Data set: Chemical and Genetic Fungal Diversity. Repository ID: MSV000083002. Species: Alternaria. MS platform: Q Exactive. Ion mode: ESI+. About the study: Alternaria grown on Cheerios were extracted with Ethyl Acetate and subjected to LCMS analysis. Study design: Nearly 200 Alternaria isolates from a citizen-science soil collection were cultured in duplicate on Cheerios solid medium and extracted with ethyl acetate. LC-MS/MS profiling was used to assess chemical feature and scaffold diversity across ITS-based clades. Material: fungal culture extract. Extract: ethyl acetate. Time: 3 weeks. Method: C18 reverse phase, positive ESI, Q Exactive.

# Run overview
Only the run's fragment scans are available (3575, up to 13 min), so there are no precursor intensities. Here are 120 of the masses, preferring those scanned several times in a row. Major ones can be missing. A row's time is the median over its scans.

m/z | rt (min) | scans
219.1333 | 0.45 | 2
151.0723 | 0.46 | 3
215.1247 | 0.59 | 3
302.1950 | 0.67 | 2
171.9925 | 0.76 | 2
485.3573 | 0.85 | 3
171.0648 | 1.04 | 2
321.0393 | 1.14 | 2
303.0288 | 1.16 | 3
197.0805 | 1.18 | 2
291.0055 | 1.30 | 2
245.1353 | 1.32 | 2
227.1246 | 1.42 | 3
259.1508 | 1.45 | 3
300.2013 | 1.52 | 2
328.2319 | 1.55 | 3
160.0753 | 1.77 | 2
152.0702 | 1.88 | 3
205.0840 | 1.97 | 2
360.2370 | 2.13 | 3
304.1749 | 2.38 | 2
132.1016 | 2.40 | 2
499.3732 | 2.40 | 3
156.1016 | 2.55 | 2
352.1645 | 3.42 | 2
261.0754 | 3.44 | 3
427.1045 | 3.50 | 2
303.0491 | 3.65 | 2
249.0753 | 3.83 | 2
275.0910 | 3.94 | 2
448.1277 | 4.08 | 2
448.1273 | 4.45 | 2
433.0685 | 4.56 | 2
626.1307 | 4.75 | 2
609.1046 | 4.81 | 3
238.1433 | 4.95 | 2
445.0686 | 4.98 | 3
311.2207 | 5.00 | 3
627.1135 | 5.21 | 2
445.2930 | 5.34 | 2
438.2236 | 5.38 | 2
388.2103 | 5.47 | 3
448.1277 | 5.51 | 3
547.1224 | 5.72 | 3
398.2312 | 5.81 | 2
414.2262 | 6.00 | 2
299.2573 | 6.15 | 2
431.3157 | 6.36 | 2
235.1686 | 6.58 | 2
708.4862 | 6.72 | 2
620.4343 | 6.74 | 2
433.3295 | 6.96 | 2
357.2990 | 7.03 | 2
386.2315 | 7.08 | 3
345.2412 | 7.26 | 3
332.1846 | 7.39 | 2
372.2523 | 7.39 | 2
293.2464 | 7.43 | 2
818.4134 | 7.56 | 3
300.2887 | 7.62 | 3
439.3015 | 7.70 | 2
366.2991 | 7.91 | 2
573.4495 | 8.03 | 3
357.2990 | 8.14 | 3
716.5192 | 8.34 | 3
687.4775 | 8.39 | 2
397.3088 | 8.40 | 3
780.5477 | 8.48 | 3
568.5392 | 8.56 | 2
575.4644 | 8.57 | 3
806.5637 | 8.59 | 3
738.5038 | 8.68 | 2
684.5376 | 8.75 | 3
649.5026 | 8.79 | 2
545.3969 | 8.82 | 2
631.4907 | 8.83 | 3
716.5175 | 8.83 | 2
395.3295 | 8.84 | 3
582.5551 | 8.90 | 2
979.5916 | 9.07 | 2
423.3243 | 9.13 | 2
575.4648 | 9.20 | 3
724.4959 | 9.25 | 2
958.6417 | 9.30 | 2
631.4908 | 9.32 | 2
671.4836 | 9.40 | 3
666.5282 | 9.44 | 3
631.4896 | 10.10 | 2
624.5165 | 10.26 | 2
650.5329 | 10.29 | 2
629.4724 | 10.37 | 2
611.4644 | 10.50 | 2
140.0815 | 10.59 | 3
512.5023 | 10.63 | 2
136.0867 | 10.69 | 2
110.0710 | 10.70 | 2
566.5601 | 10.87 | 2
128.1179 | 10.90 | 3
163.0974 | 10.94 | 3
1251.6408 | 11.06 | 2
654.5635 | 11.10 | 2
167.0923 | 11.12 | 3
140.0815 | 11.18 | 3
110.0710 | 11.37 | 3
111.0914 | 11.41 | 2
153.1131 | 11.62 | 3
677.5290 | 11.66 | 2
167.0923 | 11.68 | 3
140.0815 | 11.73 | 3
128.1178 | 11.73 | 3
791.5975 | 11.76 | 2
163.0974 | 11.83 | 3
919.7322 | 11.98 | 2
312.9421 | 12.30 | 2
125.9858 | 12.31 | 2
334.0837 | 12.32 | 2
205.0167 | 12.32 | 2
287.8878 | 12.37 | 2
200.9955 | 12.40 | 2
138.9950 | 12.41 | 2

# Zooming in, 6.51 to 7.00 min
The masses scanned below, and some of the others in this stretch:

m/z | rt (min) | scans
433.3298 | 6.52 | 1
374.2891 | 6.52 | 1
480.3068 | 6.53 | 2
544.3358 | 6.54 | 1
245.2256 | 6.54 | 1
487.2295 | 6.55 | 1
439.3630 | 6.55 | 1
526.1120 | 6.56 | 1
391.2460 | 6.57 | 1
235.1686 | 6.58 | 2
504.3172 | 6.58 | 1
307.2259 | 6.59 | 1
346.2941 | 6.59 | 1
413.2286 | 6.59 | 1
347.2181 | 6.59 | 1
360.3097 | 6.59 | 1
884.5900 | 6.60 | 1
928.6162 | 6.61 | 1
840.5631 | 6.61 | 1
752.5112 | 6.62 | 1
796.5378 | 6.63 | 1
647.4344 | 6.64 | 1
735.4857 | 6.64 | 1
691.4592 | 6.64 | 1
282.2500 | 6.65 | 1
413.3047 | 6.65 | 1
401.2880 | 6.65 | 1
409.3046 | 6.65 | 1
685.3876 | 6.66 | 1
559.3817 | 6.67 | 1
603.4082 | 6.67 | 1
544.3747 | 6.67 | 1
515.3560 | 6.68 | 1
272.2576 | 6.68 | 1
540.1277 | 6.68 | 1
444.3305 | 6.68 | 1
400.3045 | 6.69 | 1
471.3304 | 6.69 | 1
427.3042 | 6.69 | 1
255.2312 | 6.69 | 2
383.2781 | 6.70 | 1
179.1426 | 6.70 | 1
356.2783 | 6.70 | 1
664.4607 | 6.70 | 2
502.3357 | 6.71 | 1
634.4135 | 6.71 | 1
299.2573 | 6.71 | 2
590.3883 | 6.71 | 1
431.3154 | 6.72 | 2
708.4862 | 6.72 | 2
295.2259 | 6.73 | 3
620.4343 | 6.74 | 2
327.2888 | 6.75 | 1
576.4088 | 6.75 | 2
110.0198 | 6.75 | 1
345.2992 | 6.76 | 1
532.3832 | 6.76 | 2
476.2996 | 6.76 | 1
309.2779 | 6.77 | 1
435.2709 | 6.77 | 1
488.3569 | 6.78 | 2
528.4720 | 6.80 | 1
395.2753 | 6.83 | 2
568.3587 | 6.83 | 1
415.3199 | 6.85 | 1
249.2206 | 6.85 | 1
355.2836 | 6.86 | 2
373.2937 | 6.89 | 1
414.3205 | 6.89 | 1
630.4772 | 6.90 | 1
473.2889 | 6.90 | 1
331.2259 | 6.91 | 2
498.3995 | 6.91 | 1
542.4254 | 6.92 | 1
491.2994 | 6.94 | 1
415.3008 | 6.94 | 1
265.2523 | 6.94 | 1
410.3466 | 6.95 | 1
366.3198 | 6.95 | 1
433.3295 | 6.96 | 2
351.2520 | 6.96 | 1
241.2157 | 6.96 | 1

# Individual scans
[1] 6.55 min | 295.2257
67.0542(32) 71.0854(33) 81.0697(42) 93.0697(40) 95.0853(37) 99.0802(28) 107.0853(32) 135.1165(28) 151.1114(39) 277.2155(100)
A weak lead: FA 18:3;O, C18H30O3, [M+H]+. Estimated probability 0.55.
Peak assignments: m/z 67.0542 C5H7+ | m/z 71.0854 C5H11+ | m/z 81.0697 C6H9+ | m/z 93.0697 C7H9+ | m/z 95.0853 C7H11+ | m/z 99.0802 C6H11O+ loss of C12H20O2 | m/z 107.0853 C8H11+ loss of C10H20O3 | m/z 135.1165 C10H15+ loss of C8H16O3 | m/z 151.1114 C10H15O+ loss of C8H16O2 | m/z 277.2155 C18H29O2+ loss of H2O

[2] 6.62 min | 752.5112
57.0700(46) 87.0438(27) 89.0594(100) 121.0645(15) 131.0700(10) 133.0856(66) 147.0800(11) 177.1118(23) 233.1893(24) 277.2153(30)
[M+NH4]+ of C38H70O13, probably CC(C)(C)CC(C)(C)c1ccc(OCCOCCOCCOCCOCCOCCOCCOCCOCCOCCOCCOCCO)cc1. Estimated probability 0.74. Likely class: Benzene and substituted derivatives.
Structure candidates for C38H70O13 [M+NH4]+, most likely first: 0.74 CC(C)(C)CC(C)(C)c1ccc(OCCOCCOCCOCCOCCOCCOCCOCCOCCOCCOCCOCCO)cc1 | 0.04 CCCCCCCCc1ccc(OCCOCCOCCOCCOCCOCCOCCOCCOCCOCCOCCOCCO)cc1 | 0.22 not listed
Peak assignments: m/z 57.0700 C4H9+ | m/z 87.0438 C4H7O2+ | m/z 89.0594 C4H9O2+ | m/z 121.0645 C8H9O+ | m/z 131.0700 C6H11O3+ | m/z 133.0856 C6H13O3+ | m/z 147.0800 C10H11O+ | m/z 177.1118 C8H17O4+ | m/z 233.1893 C16H25O+ | m/z 277.2153 C18H29O2+

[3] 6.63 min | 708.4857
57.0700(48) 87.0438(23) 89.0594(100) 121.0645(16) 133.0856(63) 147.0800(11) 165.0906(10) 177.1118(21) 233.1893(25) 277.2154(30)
[M+NH4]+ of C36H66O12, probably Octoxynol-11, CC(C)(C)CC(C)(C)c1ccc(OCCOCCOCCOCCOCCOCCOCCOCCOCCOCCOCCO)cc1. Estimated probability 0.75. Likely class: Benzene and substituted derivatives.
Structure candidates for C36H66O12 [M+NH4]+, most likely first: 0.75 Octoxynol-11, CC(C)(C)CC(C)(C)c1ccc(OCCOCCOCCOCCOCCOCCOCCOCCOCCOCCOCCO)cc1 | 0.03 CCCCCCCCc1ccc(OCCOCCOCCOCCOCCOCCOCCOCCOCCOCCOCCO)cc1 | 0.22 not listed
Peak assignments: m/z 57.0700 C4H9+ | m/z 87.0438 C4H7O2+ | m/z 89.0594 C4H9O2+ | m/z 121.0645 C8H9O+ | m/z 133.0856 C6H13O3+ | m/z 147.0800 C10H11O+ | m/z 165.0906 C10H13O2+ | m/z 177.1118 C8H17O4+ | m/z 233.1893 C16H25O+ | m/z 277.2154 C18H29O2+

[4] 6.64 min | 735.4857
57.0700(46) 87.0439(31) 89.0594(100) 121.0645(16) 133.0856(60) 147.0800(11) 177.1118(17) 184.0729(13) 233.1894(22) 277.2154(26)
Appears at about the same time as scan 2, and together they fit one molecule, C38H70O13, as [M+NH4]+ there and [M+H]+ here. Tentatively CC(C)(C)CC(C)(C)c1ccc(OCCOCCOCCOCCOCCOCCOCCOCCOCCOCCOCCOCCO)cc1 (C38H70O13, [M+H]+). Estimated probability 0.52.
Structure candidates for C38H70O13 [M+H]+, most likely first: 0.52 CC(C)(C)CC(C)(C)c1ccc(OCCOCCOCCOCCOCCOCCOCCOCCOCCOCCOCCOCCO)cc1 | 0.06 CCCCCCCCc1ccc(OCCOCCOCCOCCOCCOCCOCCOCCOCCOCCOCCOCCO)cc1 | 0.42 not listed
Peak assignments: m/z 57.0700 C4H9+ | m/z 87.0439 C4H7O2+ | m/z 89.0594 C4H9O2+ | m/z 121.0645 C8H9O+ | m/z 133.0856 C6H13O3+ | m/z 147.0800 C10H11O+ | m/z 177.1118 C8H17O4+ | m/z 233.1894 C16H25O+ | m/z 277.2154 C18H29O2+

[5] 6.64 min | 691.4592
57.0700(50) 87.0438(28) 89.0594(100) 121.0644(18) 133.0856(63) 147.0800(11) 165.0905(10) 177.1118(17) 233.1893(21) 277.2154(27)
Appears at about the same time as scan 3, and together they fit one molecule, C36H66O12, as [M+NH4]+ there and [M+H]+ here. Tentatively Octoxynol-11, CC(C)(C)CC(C)(C)c1ccc(OCCOCCOCCOCCOCCOCCOCCOCCOCCOCCOCCO)cc1 (C36H66O12, [M+H]+). Estimated probability 0.53. Likely class: Benzene and substituted derivatives.
Structure candidates for C36H66O12 [M+H]+, most likely first: 0.53 Octoxynol-11, CC(C)(C)CC(C)(C)c1ccc(OCCOCCOCCOCCOCCOCCOCCOCCOCCOCCOCCO)cc1 | 0.05 CCCCCCCCc1ccc(OCCOCCOCCOCCOCCOCCOCCOCCOCCOCCOCCO)cc1 | 0.42 not listed
Peak assignments: m/z 57.0700 C4H9+ | m/z 87.0438 C4H7O2+ | m/z 89.0594 C4H9O2+ | m/z 121.0644 C8H9O+ | m/z 133.0856 C6H13O3+ | m/z 147.0800 C10H11O+ | m/z 165.0905 C10H13O2+ | m/z 177.1118 C8H17O4+ | m/z 233.1893 C16H25O+ | m/z 277.2154 C18H29O2+

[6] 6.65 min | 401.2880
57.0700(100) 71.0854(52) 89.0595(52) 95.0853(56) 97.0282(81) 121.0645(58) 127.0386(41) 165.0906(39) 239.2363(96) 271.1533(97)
Tentative composition C22H41O6+. A better scan would help confirm this. Estimated probability 0.84.
Peak assignments: m/z 57.0700 C4H9+ | m/z 71.0854 C5H11+ | m/z 95.0853 C7H11+ | m/z 97.0282 C5H5O2+ | m/z 121.0645 C8H9O+ | m/z 127.0386 C6H7O3+ | m/z 165.0906 C10H13O2+ | m/z 239.2363 C16H31O+ loss of C6H10O5 | m/z 271.1533 C14H23O5+ loss of C8H18O

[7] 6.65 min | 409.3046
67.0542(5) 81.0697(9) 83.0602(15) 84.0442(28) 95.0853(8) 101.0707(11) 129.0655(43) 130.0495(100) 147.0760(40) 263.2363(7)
A weak lead: FA 18:2 amide of glutamine, C23H40N2O4, [M+H]+. Estimated probability 0.54.
Peak assignments: m/z 67.0542 C5H7+ | m/z 81.0697 C6H9+ | m/z 83.0602 C4H7N2+ | m/z 84.0442 C4H6NO+ | m/z 95.0853 C7H11+ | m/z 101.0707 C4H9N2O+ | m/z 129.0655 C5H9N2O2+ | m/z 130.0495 C5H8NO3+ | m/z 147.0760 C5H11N2O3+ | m/z 263.2363 C18H31O+ loss of C5H10N2O3

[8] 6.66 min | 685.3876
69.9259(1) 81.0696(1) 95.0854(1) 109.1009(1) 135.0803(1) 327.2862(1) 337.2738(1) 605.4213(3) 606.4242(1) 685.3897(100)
Tentative composition C34H62KO11+. Another ion of the same compound would help confirm this.

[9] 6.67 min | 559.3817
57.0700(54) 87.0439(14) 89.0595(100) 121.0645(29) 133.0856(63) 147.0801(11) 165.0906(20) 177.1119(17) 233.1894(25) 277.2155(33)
[M+H]+ of C30H54O9, probably Anapoe-X-114, CC(C)(C)CC(C)(C)c1ccc(OCCOCCOCCOCCOCCOCCOCCOCCO)cc1. Estimated probability 0.70.
Structure candidates for C30H54O9 [M+H]+, most likely first: 0.70 Anapoe-X-114, CC(C)(C)CC(C)(C)c1ccc(OCCOCCOCCOCCOCCOCCOCCOCCO)cc1 | 0.30 not listed
Peak assignments: m/z 57.0700 C4H9+ | m/z 87.0439 C4H7O2+ | m/z 89.0595 C4H9O2+ | m/z 121.0645 C8H9O+ | m/z 133.0856 C6H13O3+ | m/z 147.0801 C10H11O+ | m/z 165.0906 C10H13O2+ | m/z 177.1119 C8H17O4+ | m/z 233.1894 C16H25O+ | m/z 277.2155 C18H29O2+

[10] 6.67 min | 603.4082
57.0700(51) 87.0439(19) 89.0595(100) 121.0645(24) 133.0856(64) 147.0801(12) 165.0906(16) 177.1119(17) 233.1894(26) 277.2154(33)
Tentatively Igepal CA, CC(C)(C)CC(C)(C)c1ccc(OCCOCCOCCOCCOCCOCCOCCOCCOCCO)cc1 (C32H58O10, [M+H]+). Estimated probability 0.58. Likely class: Benzene and substituted derivatives.
Structure candidates for C32H58O10 [M+H]+, most likely first: 0.58 Igepal CA, CC(C)(C)CC(C)(C)c1ccc(OCCOCCOCCOCCOCCOCCOCCOCCOCCO)cc1 | 0.42 not listed
Peak assignments: m/z 57.0700 C4H9+ | m/z 87.0439 C4H7O2+ | m/z 89.0595 C4H9O2+ | m/z 121.0645 C8H9O+ | m/z 133.0856 C6H13O3+ | m/z 147.0801 C10H11O+ | m/z 165.0906 C10H13O2+ | m/z 177.1119 C8H17O4+ | m/z 233.1894 C16H25O+ | m/z 277.2154 C18H29O2+

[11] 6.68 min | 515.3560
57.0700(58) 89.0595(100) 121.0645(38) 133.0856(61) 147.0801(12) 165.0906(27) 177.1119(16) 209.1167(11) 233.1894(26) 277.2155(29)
[M+H]+ of C28H50O8, probably CC(C)(C)CC(C)(C)c1ccc(OCCOCCOCCOCCOCCOCCOCCO)cc1. Estimated probability 0.72. Likely class: Benzene and substituted derivatives.
Structure candidates for C28H50O8 [M+H]+, most likely first: 0.72 CC(C)(C)CC(C)(C)c1ccc(OCCOCCOCCOCCOCCOCCOCCO)cc1 | 0.28 not listed
Peak assignments: m/z 57.0700 C4H9+ | m/z 121.0645 C8H9O+ | m/z 147.0801 C10H11O+ | m/z 165.0906 C10H13O2+ | m/z 209.1167 C12H17O3+ | m/z 233.1894 C16H25O+ | m/z 277.2155 C18H29O2+

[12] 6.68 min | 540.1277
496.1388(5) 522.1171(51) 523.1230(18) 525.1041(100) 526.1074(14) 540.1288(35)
[M+H]+ of C30H21NO9; a weak lead is Fredericamycin A, CC=CC=Cc1cc2cc3c(c(O)c2c(=O)[nH]1)C1(CC3)C(O)=c2c(=O)c3c(=O)cc(OC)c(=O)c=3c(=O)c2=C1O or something close to it. Estimated probability 0.52. Likely class: Isoquinolines and derivatives.
Structure candidates for C30H21NO9 [M+H]+, most likely first: 0.30 Fredericamycin A, CC=CC=Cc1cc2cc3c(c(O)c2c(=O)[nH]1)C1(CC3)C(O)=c2c(=O)c3c(=O)cc(OC)c(=O)c=3c(=O)c2=C1O | 0.06 CC=CC=Cc1cc2cc3c(c(O)c2c(=O)[nH]1)CC1(C3)C(O)=c2c(=O)c3c(=O)cc(OC)c(=O)c=3c(=O)c2=C1O | 0.64 not listed
Peak assignments: m/z 496.1388 C29H22NO7+ loss of CO2 | m/z 522.1171 C30H20NO8+ loss of H2O | m/z 525.1041 C29H19NO9+• | m/z 540.1288 C30H22NO9+ (precursor)

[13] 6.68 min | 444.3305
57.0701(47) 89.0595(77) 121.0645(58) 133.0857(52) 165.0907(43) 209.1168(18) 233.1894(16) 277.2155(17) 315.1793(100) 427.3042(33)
[M+NH4]+ of C24H42O6, probably CC(C)(C)CC(C)(C)c1ccc(OCCOCCOCCOCCOCCO)cc1. Estimated probability 0.77. Likely class: Benzene and substituted derivatives.
Structure candidates for C24H42O6 [M+NH4]+, most likely first: 0.77 CC(C)(C)CC(C)(C)c1ccc(OCCOCCOCCOCCOCCO)cc1 | 0.23 not listed
Peak assignments: m/z 57.0701 C4H9+ | m/z 121.0645 C8H9O+ | m/z 165.0907 C10H13O2+ | m/z 209.1168 C12H17O3+ | m/z 233.1894 C16H25O+ | m/z 315.1793 C16H27O6+ loss of C8H19N | m/z 427.3042 C24H43O6+ loss of NH3

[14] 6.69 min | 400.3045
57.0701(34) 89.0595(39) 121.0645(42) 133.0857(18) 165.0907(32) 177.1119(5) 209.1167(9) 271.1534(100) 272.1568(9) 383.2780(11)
[M+NH4]+ of C22H38O5, probably Triton X-45(n=4), CC(C)(C)CC(C)(C)c1ccc(OCCOCCOCCOCCO)cc1. Estimated probability 0.80. Likely class: Benzene and substituted derivatives.
Structure candidates for C22H38O5 [M+NH4]+, most likely first: 0.80 Triton X-45(n=4), CC(C)(C)CC(C)(C)c1ccc(OCCOCCOCCOCCO)cc1 | 0.20 not listed
Peak assignments: m/z 57.0701 C4H9+ | m/z 121.0645 C8H9O+ | m/z 165.0907 C10H13O2+ | m/z 209.1167 C12H17O3+ | m/z 271.1534 C14H23O5+ loss of C8H19N | m/z 383.2780 C22H39O5+ loss of NH3

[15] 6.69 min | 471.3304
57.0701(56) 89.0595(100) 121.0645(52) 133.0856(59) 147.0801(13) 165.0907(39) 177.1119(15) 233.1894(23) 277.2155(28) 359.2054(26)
[M+H]+ of C26H46O7, probably CC(C)(C)CC(C)(C)c1ccc(OCCOCCOCCOCCOCCOCCO)cc1. Estimated probability 0.76. Likely class: Benzene and substituted derivatives.
Structure candidates for C26H46O7 [M+H]+, most likely first: 0.76 CC(C)(C)CC(C)(C)c1ccc(OCCOCCOCCOCCOCCOCCO)cc1 | 0.24 not listed
Peak assignments: m/z 57.0701 C4H9+ | m/z 121.0645 C8H9O+ | m/z 147.0801 C10H11O+ | m/z 165.0907 C10H13O2+ | m/z 233.1894 C16H25O+ | m/z 277.2155 C18H29O2+ loss of C8H18O5 | m/z 359.2054 C18H31O7+ loss of C8H16

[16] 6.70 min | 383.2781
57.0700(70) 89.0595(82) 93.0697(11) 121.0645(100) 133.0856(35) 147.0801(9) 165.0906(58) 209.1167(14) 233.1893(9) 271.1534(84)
Appears at about the same time as scan 14, and together they fit one molecule, C22H38O5, as [M+NH4]+ there and [M+H]+ here. Tentatively Triton X-45(n=4), CC(C)(C)CC(C)(C)c1ccc(OCCOCCOCCOCCO)cc1 (C22H38O5, [M+H]+). Estimated probability 0.61.
Structure candidates for C22H38O5 [M+H]+, most likely first: 0.61 Triton X-45(n=4), CC(C)(C)CC(C)(C)c1ccc(OCCOCCOCCOCCO)cc1 | 0.39 not listed
Peak assignments: m/z 57.0700 C4H9+ | m/z 93.0697 C7H9+ | m/z 121.0645 C8H9O+ | m/z 147.0801 C10H11O+ | m/z 165.0906 C10H13O2+ | m/z 209.1167 C12H17O3+ loss of C10H22O2 | m/z 233.1893 C16H25O+ loss of C6H14O4 | m/z 271.1534 C14H23O5+ loss of C8H16

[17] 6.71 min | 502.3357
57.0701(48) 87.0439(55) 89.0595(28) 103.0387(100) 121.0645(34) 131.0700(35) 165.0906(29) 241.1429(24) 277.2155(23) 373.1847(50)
Tentatively CC(C)(C)CC(C)(C)c1ccc(OCCOCCOCCOCCOCCOCC(=O)O)cc1 (C26H44O8, [M+NH4]+). Estimated probability 0.58.
Structure candidates for C26H44O8 [M+NH4]+, most likely first: 0.58 CC(C)(C)CC(C)(C)c1ccc(OCCOCCOCCOCCOCCOCC(=O)O)cc1 | 0.12 CCCCCCCCc1ccc(OCCOCCOCCOCCOCCOCC(=O)O)cc1 | 0.03 CCCCCC(C)(C)c1ccc(OCCOCCOCCOCCOCCOCC(=O)O)cc1 | 0.27 not listed
Peak assignments: m/z 57.0701 C4H9+ | m/z 87.0439 C4H7O2+ | m/z 89.0595 C4H9O2+ | m/z 103.0387 C4H7O3+ | m/z 121.0645 C8H9O+ | m/z 131.0700 C6H11O3+ | m/z 165.0906 C10H13O2+ | m/z 241.1429 C13H21O4+ | m/z 277.2155 C18H29O2+ | m/z 373.1847 C18H29O8+ loss of C8H19N

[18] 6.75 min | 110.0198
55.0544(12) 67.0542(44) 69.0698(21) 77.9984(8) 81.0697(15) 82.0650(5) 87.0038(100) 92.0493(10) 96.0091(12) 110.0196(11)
No confident formula. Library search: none.

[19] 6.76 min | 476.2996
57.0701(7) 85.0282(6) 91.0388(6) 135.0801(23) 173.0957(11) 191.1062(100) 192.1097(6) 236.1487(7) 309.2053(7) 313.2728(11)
[M+NH4]+ of C27H38O6, probably CCCCOCCOCC(O)COc1ccc(C(C)(C)c2ccc(OCC3CO3)cc2)cc1. Estimated probability 0.74. Likely class: Benzene and substituted derivatives.
Structure candidates for C27H38O6 [M+NH4]+, most likely first: 0.74 CCCCOCCOCC(O)COc1ccc(C(C)(C)c2ccc(OCC3CO3)cc2)cc1 | 0.26 not listed
Peak assignments: m/z 57.0701 C4H9+ | m/z 85.0282 C4H5O2+ | m/z 91.0388 C3H7O3+ | m/z 135.0801 C9H11O+ | m/z 173.0957 C12H13O+ | m/z 191.1062 C12H15O2+ | m/z 236.1487 C10H22NO5+ | m/z 309.2053 C18H29O4+ loss of C9H13NO2 | m/z 313.2728 C19H37O3+ loss of C8H5NO3

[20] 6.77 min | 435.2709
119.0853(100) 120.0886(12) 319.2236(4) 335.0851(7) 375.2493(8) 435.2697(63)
Tentative composition C23H40NaO6+.
Peak assignments: m/z 119.0853 C9H11+ | m/z 319.2236 C18H32NaO3+ loss of C5H8O3 | m/z 375.2493 C21H36NaO4+ loss of C2H4O2 | m/z 435.2697 C23H40NaO6+ (precursor)

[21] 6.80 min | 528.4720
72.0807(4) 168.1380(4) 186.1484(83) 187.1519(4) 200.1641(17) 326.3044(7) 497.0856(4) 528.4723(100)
Tentative composition C30H62N3O4+. Estimated probability 0.56.
Peak assignments: m/z 72.0807 C4H10N+ | m/z 168.1380 C10H18NO+ | m/z 186.1484 C10H20NO2+ | m/z 200.1641 C11H22NO2+ | m/z 326.3044 C20H40NO2+ | m/z 528.4723 C30H62N3O4+ (precursor)

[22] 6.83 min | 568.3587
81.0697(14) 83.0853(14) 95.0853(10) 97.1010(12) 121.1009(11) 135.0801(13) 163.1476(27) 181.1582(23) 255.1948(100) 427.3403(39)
Losses from the precursor: C2H8NO4P to 427.3403. Tentative formulas, best first: C27H55NO9P+, score 0.67. If right, neutral C27H54NO9P, [M+H]+. If C27H55NO9P+: fragment formulas: 427.3403 C25H47O5+, 255.1948 C15H27O3+, 181.1582 C12H21O+, 163.1476 C12H19+, 135.0801 C9H11O+, 97.1010 C7H13+, 95.0853 C7H11+, 83.0853 C6H11+, 81.0697 C6H9+. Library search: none.

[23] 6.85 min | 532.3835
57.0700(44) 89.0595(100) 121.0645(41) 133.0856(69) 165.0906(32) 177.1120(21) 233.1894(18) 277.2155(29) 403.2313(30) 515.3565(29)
[M+NH4]+ of C28H50O8, probably CC(C)(C)CC(C)(C)c1ccc(OCCOCCOCCOCCOCCOCCOCCO)cc1. Estimated probability 0.74. Likely class: Benzene and substituted derivatives.
Structure candidates for C28H50O8 [M+NH4]+, most likely first: 0.74 CC(C)(C)CC(C)(C)c1ccc(OCCOCCOCCOCCOCCOCCOCCO)cc1 | 0.26 not listed
Peak assignments: m/z 57.0700 C4H9+ | m/z 121.0645 C8H9O+ | m/z 165.0906 C10H13O2+ | m/z 233.1894 C16H25O+ | m/z 277.2155 C18H29O2+ | m/z 403.2313 C20H35O8+ loss of C8H19N | m/z 515.3565 C28H51O8+ loss of NH3

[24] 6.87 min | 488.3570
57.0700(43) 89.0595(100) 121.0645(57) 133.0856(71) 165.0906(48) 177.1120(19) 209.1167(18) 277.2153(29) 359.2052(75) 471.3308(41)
[M+NH4]+ of C26H46O7, probably CC(C)(C)CC(C)(C)c1ccc(OCCOCCOCCOCCOCCOCCO)cc1. Estimated probability 0.78. Likely class: Benzene and substituted derivatives.
Structure candidates for C26H46O7 [M+NH4]+, most likely first: 0.78 CC(C)(C)CC(C)(C)c1ccc(OCCOCCOCCOCCOCCOCCO)cc1 | 0.22 not listed
Peak assignments: m/z 57.0700 C4H9+ | m/z 121.0645 C8H9O+ | m/z 165.0906 C10H13O2+ | m/z 209.1167 C12H17O3+ | m/z 359.2052 C18H31O7+ loss of C8H19N | m/z 471.3308 C26H47O7+ loss of NH3

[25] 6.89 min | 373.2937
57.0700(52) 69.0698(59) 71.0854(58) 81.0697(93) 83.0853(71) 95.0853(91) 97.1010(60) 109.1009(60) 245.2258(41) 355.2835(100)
Lipid MG 18:1;O (C21H40O5, [M+H]+); chains and positions are not fixed. Estimated probability 0.90.
Peak assignments: m/z 57.0700 C4H9+ | m/z 69.0698 C5H9+ | m/z 71.0854 C5H11+ | m/z 81.0697 C6H9+ | m/z 83.0853 C6H11+ | m/z 95.0853 C7H11+ | m/z 97.1010 C7H13+ | m/z 109.1009 C8H13+ | m/z 245.2258 C18H29+ | m/z 355.2835 C21H39O4+ loss of H2O

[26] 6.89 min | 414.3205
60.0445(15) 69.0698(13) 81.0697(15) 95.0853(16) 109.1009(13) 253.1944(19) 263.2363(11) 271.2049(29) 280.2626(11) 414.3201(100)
Ion C23H44NO5+, likely [M+H]+ of C23H43NO5; structure open. A better scan would help confirm this. Estimated probability 0.78.
Peak assignments: m/z 60.0445 C2H6NO+ | m/z 69.0698 C5H9+ | m/z 81.0697 C6H9+ | m/z 95.0853 C7H11+ | m/z 109.1009 C8H13+ | m/z 263.2363 C18H31O+ loss of C5H13NO4 | m/z 280.2626 C18H34NO+ loss of C5H10O4 | m/z 414.3201 C23H44NO5+ (precursor)

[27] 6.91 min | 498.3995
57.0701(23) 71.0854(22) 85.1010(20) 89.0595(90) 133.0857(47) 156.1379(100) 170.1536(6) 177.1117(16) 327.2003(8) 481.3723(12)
Composition C25H56NO8+; not identified further. Estimated probability 0.99. Likely class: Organooxygen compounds.
Peak assignments: m/z 57.0701 C4H9+ | m/z 71.0854 C5H11+ | m/z 85.1010 C6H13+ | m/z 89.0595 C4H9O2+ | m/z 133.0857 C6H13O3+ | m/z 156.1379 C9H18NO+ | m/z 170.1536 C10H20NO+ | m/z 177.1117 C8H17O4+ | m/z 327.2003 C14H31O8+ loss of C11H25N | m/z 481.3723 C25H53O8+ loss of NH3

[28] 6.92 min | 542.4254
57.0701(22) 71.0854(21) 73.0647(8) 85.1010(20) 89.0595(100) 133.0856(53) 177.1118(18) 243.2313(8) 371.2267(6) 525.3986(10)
Composition C27H60NO9+; not identified further. Estimated probability 1.00. Likely class: Organooxygen compounds.
Peak assignments: m/z 57.0701 C4H9+ | m/z 71.0854 C5H11+ | m/z 73.0647 C4H9O+ | m/z 85.1010 C6H13+ | m/z 89.0595 C4H9O2+ | m/z 133.0856 C6H13O3+ | m/z 177.1118 C8H17O4+ | m/z 243.2313 C15H31O2+ | m/z 371.2267 C16H35O9+ loss of C11H25N | m/z 525.3986 C27H57O9+ loss of NH3

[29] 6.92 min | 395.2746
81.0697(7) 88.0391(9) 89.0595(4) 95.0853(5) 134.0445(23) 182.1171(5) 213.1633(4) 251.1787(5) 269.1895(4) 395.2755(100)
Elutes with scan 25, and the two masses fit one molecule, C21H40O5, as [M+H]+ there and [M+Na]+ here. The ion is then C21H40NaO5+.

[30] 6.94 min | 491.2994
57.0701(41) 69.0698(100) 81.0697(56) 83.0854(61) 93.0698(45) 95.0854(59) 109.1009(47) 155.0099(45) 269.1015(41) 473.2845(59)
Composition C28H43O7+; not identified further. Estimated probability 0.97.
Peak assignments: m/z 57.0701 C4H9+ | m/z 69.0698 C5H9+ | m/z 81.0697 C6H9+ | m/z 83.0854 C6H11+ | m/z 93.0698 C7H9+ | m/z 95.0854 C7H11+ | m/z 109.1009 C8H13+ | m/z 269.1015 C13H17O6+

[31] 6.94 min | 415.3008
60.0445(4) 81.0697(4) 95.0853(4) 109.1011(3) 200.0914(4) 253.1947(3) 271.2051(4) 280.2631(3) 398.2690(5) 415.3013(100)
Low-mass fragments fit 109.1011 C8H13+, 95.0853 C7H11+, 81.0697 C6H9+, 60.0445 C2H6NO+. No confident formula. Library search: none.

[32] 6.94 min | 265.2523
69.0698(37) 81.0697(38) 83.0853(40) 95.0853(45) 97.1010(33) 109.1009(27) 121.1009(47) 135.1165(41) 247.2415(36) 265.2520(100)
Composition C18H33O+; not identified further. Estimated probability 1.00. Likely class: Fatty Acyls.
Peak assignments: m/z 69.0698 C5H9+ loss of C13H24O | m/z 81.0697 C6H9+ loss of C12H24O | m/z 83.0853 C6H11+ loss of C12H22O | m/z 95.0853 C7H11+ loss of C11H22O | m/z 97.1010 C7H13+ loss of C11H20O | m/z 109.1009 C8H13+ loss of C10H20O | m/z 135.1165 C10H15+ loss of C8H18O | m/z 247.2415 C18H31+ loss of H2O | m/z 265.2520 C18H33O+ (precursor)

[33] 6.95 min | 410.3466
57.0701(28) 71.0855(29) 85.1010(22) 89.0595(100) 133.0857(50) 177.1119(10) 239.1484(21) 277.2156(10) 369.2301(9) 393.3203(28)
[M+NH4]+ of C21H44O6; a weak lead is 2-[2-[2-[2-(2-undecoxyethoxy)ethoxy]ethoxy]ethoxy]ethanol, CCCCCCCCCCCOCCOCCOCCOCCOCCO or something close to it. Estimated probability 0.54. Likely class: Organooxygen compounds.
Peak assignments: m/z 57.0701 C4H9+ | m/z 71.0855 C5H11+ | m/z 85.1010 C6H13+ | m/z 239.1484 C10H23O6+ loss of C11H25N | m/z 393.3203 C21H45O6+ loss of NH3

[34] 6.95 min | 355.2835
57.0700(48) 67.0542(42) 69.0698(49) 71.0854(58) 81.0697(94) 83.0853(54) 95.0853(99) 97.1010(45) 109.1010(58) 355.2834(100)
Composition C21H39O4+; not identified further. Estimated probability 1.00.
Peak assignments: m/z 57.0700 C4H9+ | m/z 67.0542 C5H7+ | m/z 69.0698 C5H9+ | m/z 71.0854 C5H11+ | m/z 81.0697 C6H9+ | m/z 83.0853 C6H11+ | m/z 95.0853 C7H11+ | m/z 97.1010 C7H13+ | m/z 109.1010 C8H13+ | m/z 355.2834 C21H39O4+ (precursor)

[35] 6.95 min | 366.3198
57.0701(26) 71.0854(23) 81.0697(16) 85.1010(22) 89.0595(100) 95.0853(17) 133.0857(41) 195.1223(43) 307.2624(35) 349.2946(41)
Ion C19H44NO5+, likely [M+NH4]+ of C19H40O5; structure open. Estimated probability 0.96.
Structure candidates for C19H40O5 [M+NH4]+, most likely first: 0.50 2-[2-[2-(2-undecoxyethoxy)ethoxy]ethoxy]ethanol, CCCCCCCCCCCOCCOCCOCCOCCO | 0.04 2-[2-[2-[2-(9-methyldecoxy)ethoxy]ethoxy]ethoxy]ethanol, CC(C)CCCCCCCCOCCOCCOCCOCCO | 0.46 not listed
Peak assignments: m/z 57.0701 C4H9+ | m/z 71.0854 C5H11+ | m/z 81.0697 C6H9+ | m/z 85.1010 C6H13+ | m/z 95.0853 C7H11+ | m/z 195.1223 C8H19O5+ loss of C11H25N | m/z 349.2946 C19H41O5+ loss of NH3

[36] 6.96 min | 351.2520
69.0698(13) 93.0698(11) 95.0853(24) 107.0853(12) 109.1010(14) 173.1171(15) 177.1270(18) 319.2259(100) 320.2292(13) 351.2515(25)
Ion C21H35O4+, likely [M+H]+ of C21H34O4; structure open. Estimated probability 0.81.
Peak assignments: m/z 69.0698 C5H9+ | m/z 93.0698 C7H9+ | m/z 95.0853 C7H11+ | m/z 107.0853 C8H11+ | m/z 109.1010 C8H13+ | m/z 173.1171 C9H17O3+ loss of C12H18O | m/z 177.1270 C12H17O+ loss of C9H18O3 | m/z 319.2259 C20H31O3+ loss of CH4O | m/z 351.2515 C21H35O4+ (precursor)

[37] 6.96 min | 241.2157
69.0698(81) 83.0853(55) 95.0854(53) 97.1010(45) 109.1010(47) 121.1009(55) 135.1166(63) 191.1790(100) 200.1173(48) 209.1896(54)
Ion C15H29O2+, likely [M+H]+ of C15H28O2; structure open. Estimated probability 0.75.
Peak assignments: m/z 69.0698 C5H9+ loss of C10H20O2 | m/z 83.0853 C6H11+ loss of C9H18O2 | m/z 95.0854 C7H11+ loss of C8H18O2 | m/z 97.1010 C7H13+ loss of C8H16O2 | m/z 109.1010 C8H13+ loss of C7H16O2 | m/z 191.1790 C14H23+ | m/z 209.1896 C14H25O+ loss of CH4O

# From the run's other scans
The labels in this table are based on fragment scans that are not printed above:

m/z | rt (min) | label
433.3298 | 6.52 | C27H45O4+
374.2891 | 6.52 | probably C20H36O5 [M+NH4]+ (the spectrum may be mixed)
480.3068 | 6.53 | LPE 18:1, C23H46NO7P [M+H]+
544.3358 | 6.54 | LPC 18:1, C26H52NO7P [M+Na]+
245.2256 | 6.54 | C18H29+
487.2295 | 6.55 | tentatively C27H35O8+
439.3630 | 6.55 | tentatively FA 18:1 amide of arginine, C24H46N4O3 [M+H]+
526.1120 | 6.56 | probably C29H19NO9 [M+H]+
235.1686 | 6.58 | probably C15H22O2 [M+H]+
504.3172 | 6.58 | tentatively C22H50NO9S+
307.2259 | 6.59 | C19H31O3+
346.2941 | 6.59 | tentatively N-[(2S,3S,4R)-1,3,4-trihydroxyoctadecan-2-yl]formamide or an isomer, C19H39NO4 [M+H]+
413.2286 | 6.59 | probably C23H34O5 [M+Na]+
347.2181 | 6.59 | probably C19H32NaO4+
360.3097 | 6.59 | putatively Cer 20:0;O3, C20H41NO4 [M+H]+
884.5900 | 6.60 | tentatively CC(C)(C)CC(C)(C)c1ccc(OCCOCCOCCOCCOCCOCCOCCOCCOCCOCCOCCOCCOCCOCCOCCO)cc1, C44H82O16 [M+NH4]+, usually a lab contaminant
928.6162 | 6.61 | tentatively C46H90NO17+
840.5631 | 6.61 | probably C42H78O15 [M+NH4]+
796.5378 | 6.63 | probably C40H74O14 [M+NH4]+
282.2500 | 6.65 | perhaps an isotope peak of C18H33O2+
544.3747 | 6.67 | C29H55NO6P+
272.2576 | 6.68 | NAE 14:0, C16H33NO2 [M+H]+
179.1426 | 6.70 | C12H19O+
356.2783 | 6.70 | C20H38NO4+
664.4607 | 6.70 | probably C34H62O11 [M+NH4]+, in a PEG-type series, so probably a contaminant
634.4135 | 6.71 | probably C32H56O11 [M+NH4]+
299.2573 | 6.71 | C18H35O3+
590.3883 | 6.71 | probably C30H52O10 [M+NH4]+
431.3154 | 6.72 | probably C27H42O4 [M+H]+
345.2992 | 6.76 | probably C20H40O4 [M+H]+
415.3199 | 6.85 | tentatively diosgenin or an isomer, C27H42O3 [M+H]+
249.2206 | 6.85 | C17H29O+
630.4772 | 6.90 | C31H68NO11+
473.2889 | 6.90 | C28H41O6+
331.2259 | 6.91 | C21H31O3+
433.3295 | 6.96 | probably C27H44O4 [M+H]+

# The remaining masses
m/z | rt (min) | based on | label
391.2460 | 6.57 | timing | probably [M+H]+ of the molecule that gives 413.2286 (C23H34O5)
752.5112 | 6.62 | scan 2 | likely CC(C)(C)CC(C)(C)c1ccc(OCCOCCOCCOCCOCCOCCOCCOCCOCCOCCOCCOCCO)cc1, C38H70O13 [M+NH4]+, usually a lab contaminant
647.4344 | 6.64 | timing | probably [M+H]+ of the molecule that gives 664.4607 (C34H62O11), in a PEG-type series, so probably a contaminant
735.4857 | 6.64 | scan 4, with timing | probably [M+H]+ of the molecule that gives 752.5112 (C38H70O13), usually a lab contaminant
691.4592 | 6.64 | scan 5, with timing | probably [M+H]+ of the molecule that gives 708.4862 (likely Octoxynol-11), usually a lab contaminant
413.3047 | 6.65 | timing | probably [M+H-H2O]+ of the molecule that gives 431.3154 (C27H42O4)
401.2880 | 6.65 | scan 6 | tentatively C22H41O6+
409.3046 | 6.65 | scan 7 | tentatively FA 18:2 amide of glutamine, C23H40N2O4 [M+H]+
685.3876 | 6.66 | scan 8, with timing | probably [M+K]+ of the molecule that gives 664.4607 (C34H62O11), in a PEG-type series, so probably a contaminant
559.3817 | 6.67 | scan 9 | likely Anapoe-X-114, C30H54O9 [M+H]+, usually a lab contaminant
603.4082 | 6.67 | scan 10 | tentatively Igepal CA, C32H58O10 [M+H]+, usually a lab contaminant
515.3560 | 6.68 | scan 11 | likely CC(C)(C)CC(C)(C)c1ccc(OCCOCCOCCOCCOCCOCCOCCO)cc1, C28H50O8 [M+H]+, usually a lab contaminant
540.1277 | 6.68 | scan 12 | tentatively Fredericamycin A or an isomer, C30H21NO9 [M+H]+
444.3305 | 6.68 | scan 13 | likely CC(C)(C)CC(C)(C)c1ccc(OCCOCCOCCOCCOCCO)cc1, C24H42O6 [M+NH4]+, usually a lab contaminant
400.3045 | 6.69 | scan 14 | likely Triton X-45(n=4), C22H38O5 [M+NH4]+, usually a lab contaminant
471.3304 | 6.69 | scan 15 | likely CC(C)(C)CC(C)(C)c1ccc(OCCOCCOCCOCCOCCOCCO)cc1, C26H46O7 [M+H]+, usually a lab contaminant
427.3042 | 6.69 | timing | probably [M+H]+ of the molecule that gives 444.3305 (likely CC(C)(C)CC(C)(C)c1ccc(OCCOCCOCCOCCOCCO)cc1), usually a lab contaminant
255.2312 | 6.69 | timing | probably [M+H-NH3]+ of the molecule that gives 272.2576 (NAE 14:0)
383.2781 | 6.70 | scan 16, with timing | probably [M+H]+ of the molecule that gives 400.3045 (likely Triton X-45(n=4)), usually a lab contaminant
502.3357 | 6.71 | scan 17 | tentatively CC(C)(C)CC(C)(C)c1ccc(OCCOCCOCCOCCOCCOCC(=O)O)cc1, C26H44O8 [M+NH4]+, usually a lab contaminant
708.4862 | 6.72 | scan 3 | likely Octoxynol-11, C36H66O12 [M+NH4]+, usually a lab contaminant
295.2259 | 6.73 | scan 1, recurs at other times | tentatively FA 18:3;O, C18H30O3 [M+H]+ (perhaps background, or a peak's tail)
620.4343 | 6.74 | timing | probably [M+NH4]+ of the molecule that gives 603.4082 (tentatively Igepal CA), usually a lab contaminant
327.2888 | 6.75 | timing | probably [M+H-H2O]+ of the molecule that gives 345.2992 (C20H40O4)
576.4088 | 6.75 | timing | probably [M+NH4]+ of the molecule that gives 559.3817 (likely Anapoe-X-114), usually a lab contaminant
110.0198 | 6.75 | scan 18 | unlabelled
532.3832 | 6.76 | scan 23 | likely CC(C)(C)CC(C)(C)c1ccc(OCCOCCOCCOCCOCCOCCOCCO)cc1, C28H50O8 [M+NH4]+, usually a lab contaminant
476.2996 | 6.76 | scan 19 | likely CCCCOCCOCC(O)COc1ccc(C(C)(C)c2ccc(OCC3CO3)cc2)cc1, C27H38O6 [M+NH4]+, usually a lab contaminant
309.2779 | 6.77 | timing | probably [M+H-2H2O]+ of the molecule that gives 345.2992 (C20H40O4)
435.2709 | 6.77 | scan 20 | tentatively C23H40NaO6+
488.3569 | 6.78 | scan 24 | likely CC(C)(C)CC(C)(C)c1ccc(OCCOCCOCCOCCOCCOCCO)cc1, C26H46O7 [M+NH4]+, usually a lab contaminant
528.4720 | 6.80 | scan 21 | tentatively C30H62N3O4+
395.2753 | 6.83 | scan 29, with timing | probably [M+Na]+ of the molecule that gives 373.2937 (MG 18:1;O)
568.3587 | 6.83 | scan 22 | unlabelled
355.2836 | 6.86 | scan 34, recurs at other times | C21H39O4+ (perhaps background, or a peak's tail)
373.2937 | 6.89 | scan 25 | MG 18:1;O, C21H40O5 [M+H]+
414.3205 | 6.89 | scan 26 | probably C23H43NO5 [M+H]+
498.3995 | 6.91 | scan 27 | C25H56NO8+
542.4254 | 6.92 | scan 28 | C27H60NO9+
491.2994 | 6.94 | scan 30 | C28H43O7+
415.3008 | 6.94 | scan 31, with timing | probably [M+Na]+ of the molecule that gives 410.3466 (C21H44O6), usually a lab contaminant
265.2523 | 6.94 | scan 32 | C18H33O+
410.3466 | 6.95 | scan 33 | tentatively 2-[2-[2-[2-(2-undecoxyethoxy)ethoxy]ethoxy]ethoxy]ethanol or an isomer, C21H44O6 [M+NH4]+, usually a lab contaminant
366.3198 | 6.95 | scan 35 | probably C19H40O5 [M+NH4]+
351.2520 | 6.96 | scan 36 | probably C21H34O4 [M+H]+
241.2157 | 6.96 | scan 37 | probably C15H28O2 [M+H]+

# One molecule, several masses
- At 6.59 min, 2 masses probably come from one molecule, C23H34O5: 413.2286 [M+Na]+ and 391.2460 [M+H]+.
- At 6.62 min, 2 masses probably come from one molecule, likely CC(C)(C)CC(C)(C)c1ccc(OCCOCCOCCOCCOCCOCCOCCOCCOCCOCCOCCOCCO)cc1 (C38H70O13), usually a lab contaminant: 752.5112 [M+NH4]+ and 735.4857 [M+H]+.
- At 6.67 min, 2 masses probably come from one molecule, likely Anapoe-X-114 (C30H54O9), usually a lab contaminant: 559.3817 [M+H]+ and 576.4088 [M+NH4]+.
- At 6.67 min, 2 masses probably come from one molecule, tentatively Igepal CA (C32H58O10), usually a lab contaminant: 603.4082 [M+H]+ and 620.4343 [M+NH4]+.
- At 6.68 min, 2 masses probably come from one molecule, NAE 14:0 (C16H33NO2): 272.2576 [M+H]+ and 255.2312 [M+H-NH3]+.
- At 6.68 min, 2 masses probably come from one molecule, likely CC(C)(C)CC(C)(C)c1ccc(OCCOCCOCCOCCOCCO)cc1 (C24H42O6), usually a lab contaminant: 444.3305 [M+NH4]+ and 427.3042 [M+H]+.
- At 6.69 min, 2 masses probably come from one molecule, likely Triton X-45(n=4) (C22H38O5), usually a lab contaminant: 400.3045 [M+NH4]+ and 383.2781 [M+H]+.
- At 6.70 min, 3 masses probably come from one molecule, C34H62O11, in a PEG-type series, so probably a contaminant: 664.4607 [M+NH4]+, 647.4344 [M+H]+ and 685.3876 [M+K]+.
- At 6.72 min, 2 masses probably come from one molecule, C27H42O4: 431.3154 [M+H]+ and 413.3047 [M+H-H2O]+.
- At 6.72 min, 2 masses probably come from one molecule, likely Octoxynol-11 (C36H66O12), usually a lab contaminant: 708.4862 [M+NH4]+ and 691.4592 [M+H]+.
- At 6.76 min, 3 masses probably come from one molecule, C20H40O4: 345.2992 [M+H]+, 327.2888 [M+H-H2O]+ and 309.2779 [M+H-2H2O]+.
- At 6.89 min, 2 masses probably come from one molecule, MG 18:1;O (C21H40O5): 373.2937 [M+H]+ and 395.2753 [M+Na]+.
- At 6.95 min, 2 masses probably come from one molecule, tentatively 2-[2-[2-[2-(2-undecoxyethoxy)ethoxy]ethoxy]ethoxy]ethanol or an isomer (C21H44O6), usually a lab contaminant: 410.3466 [M+NH4]+ and 415.3008 [M+Na]+.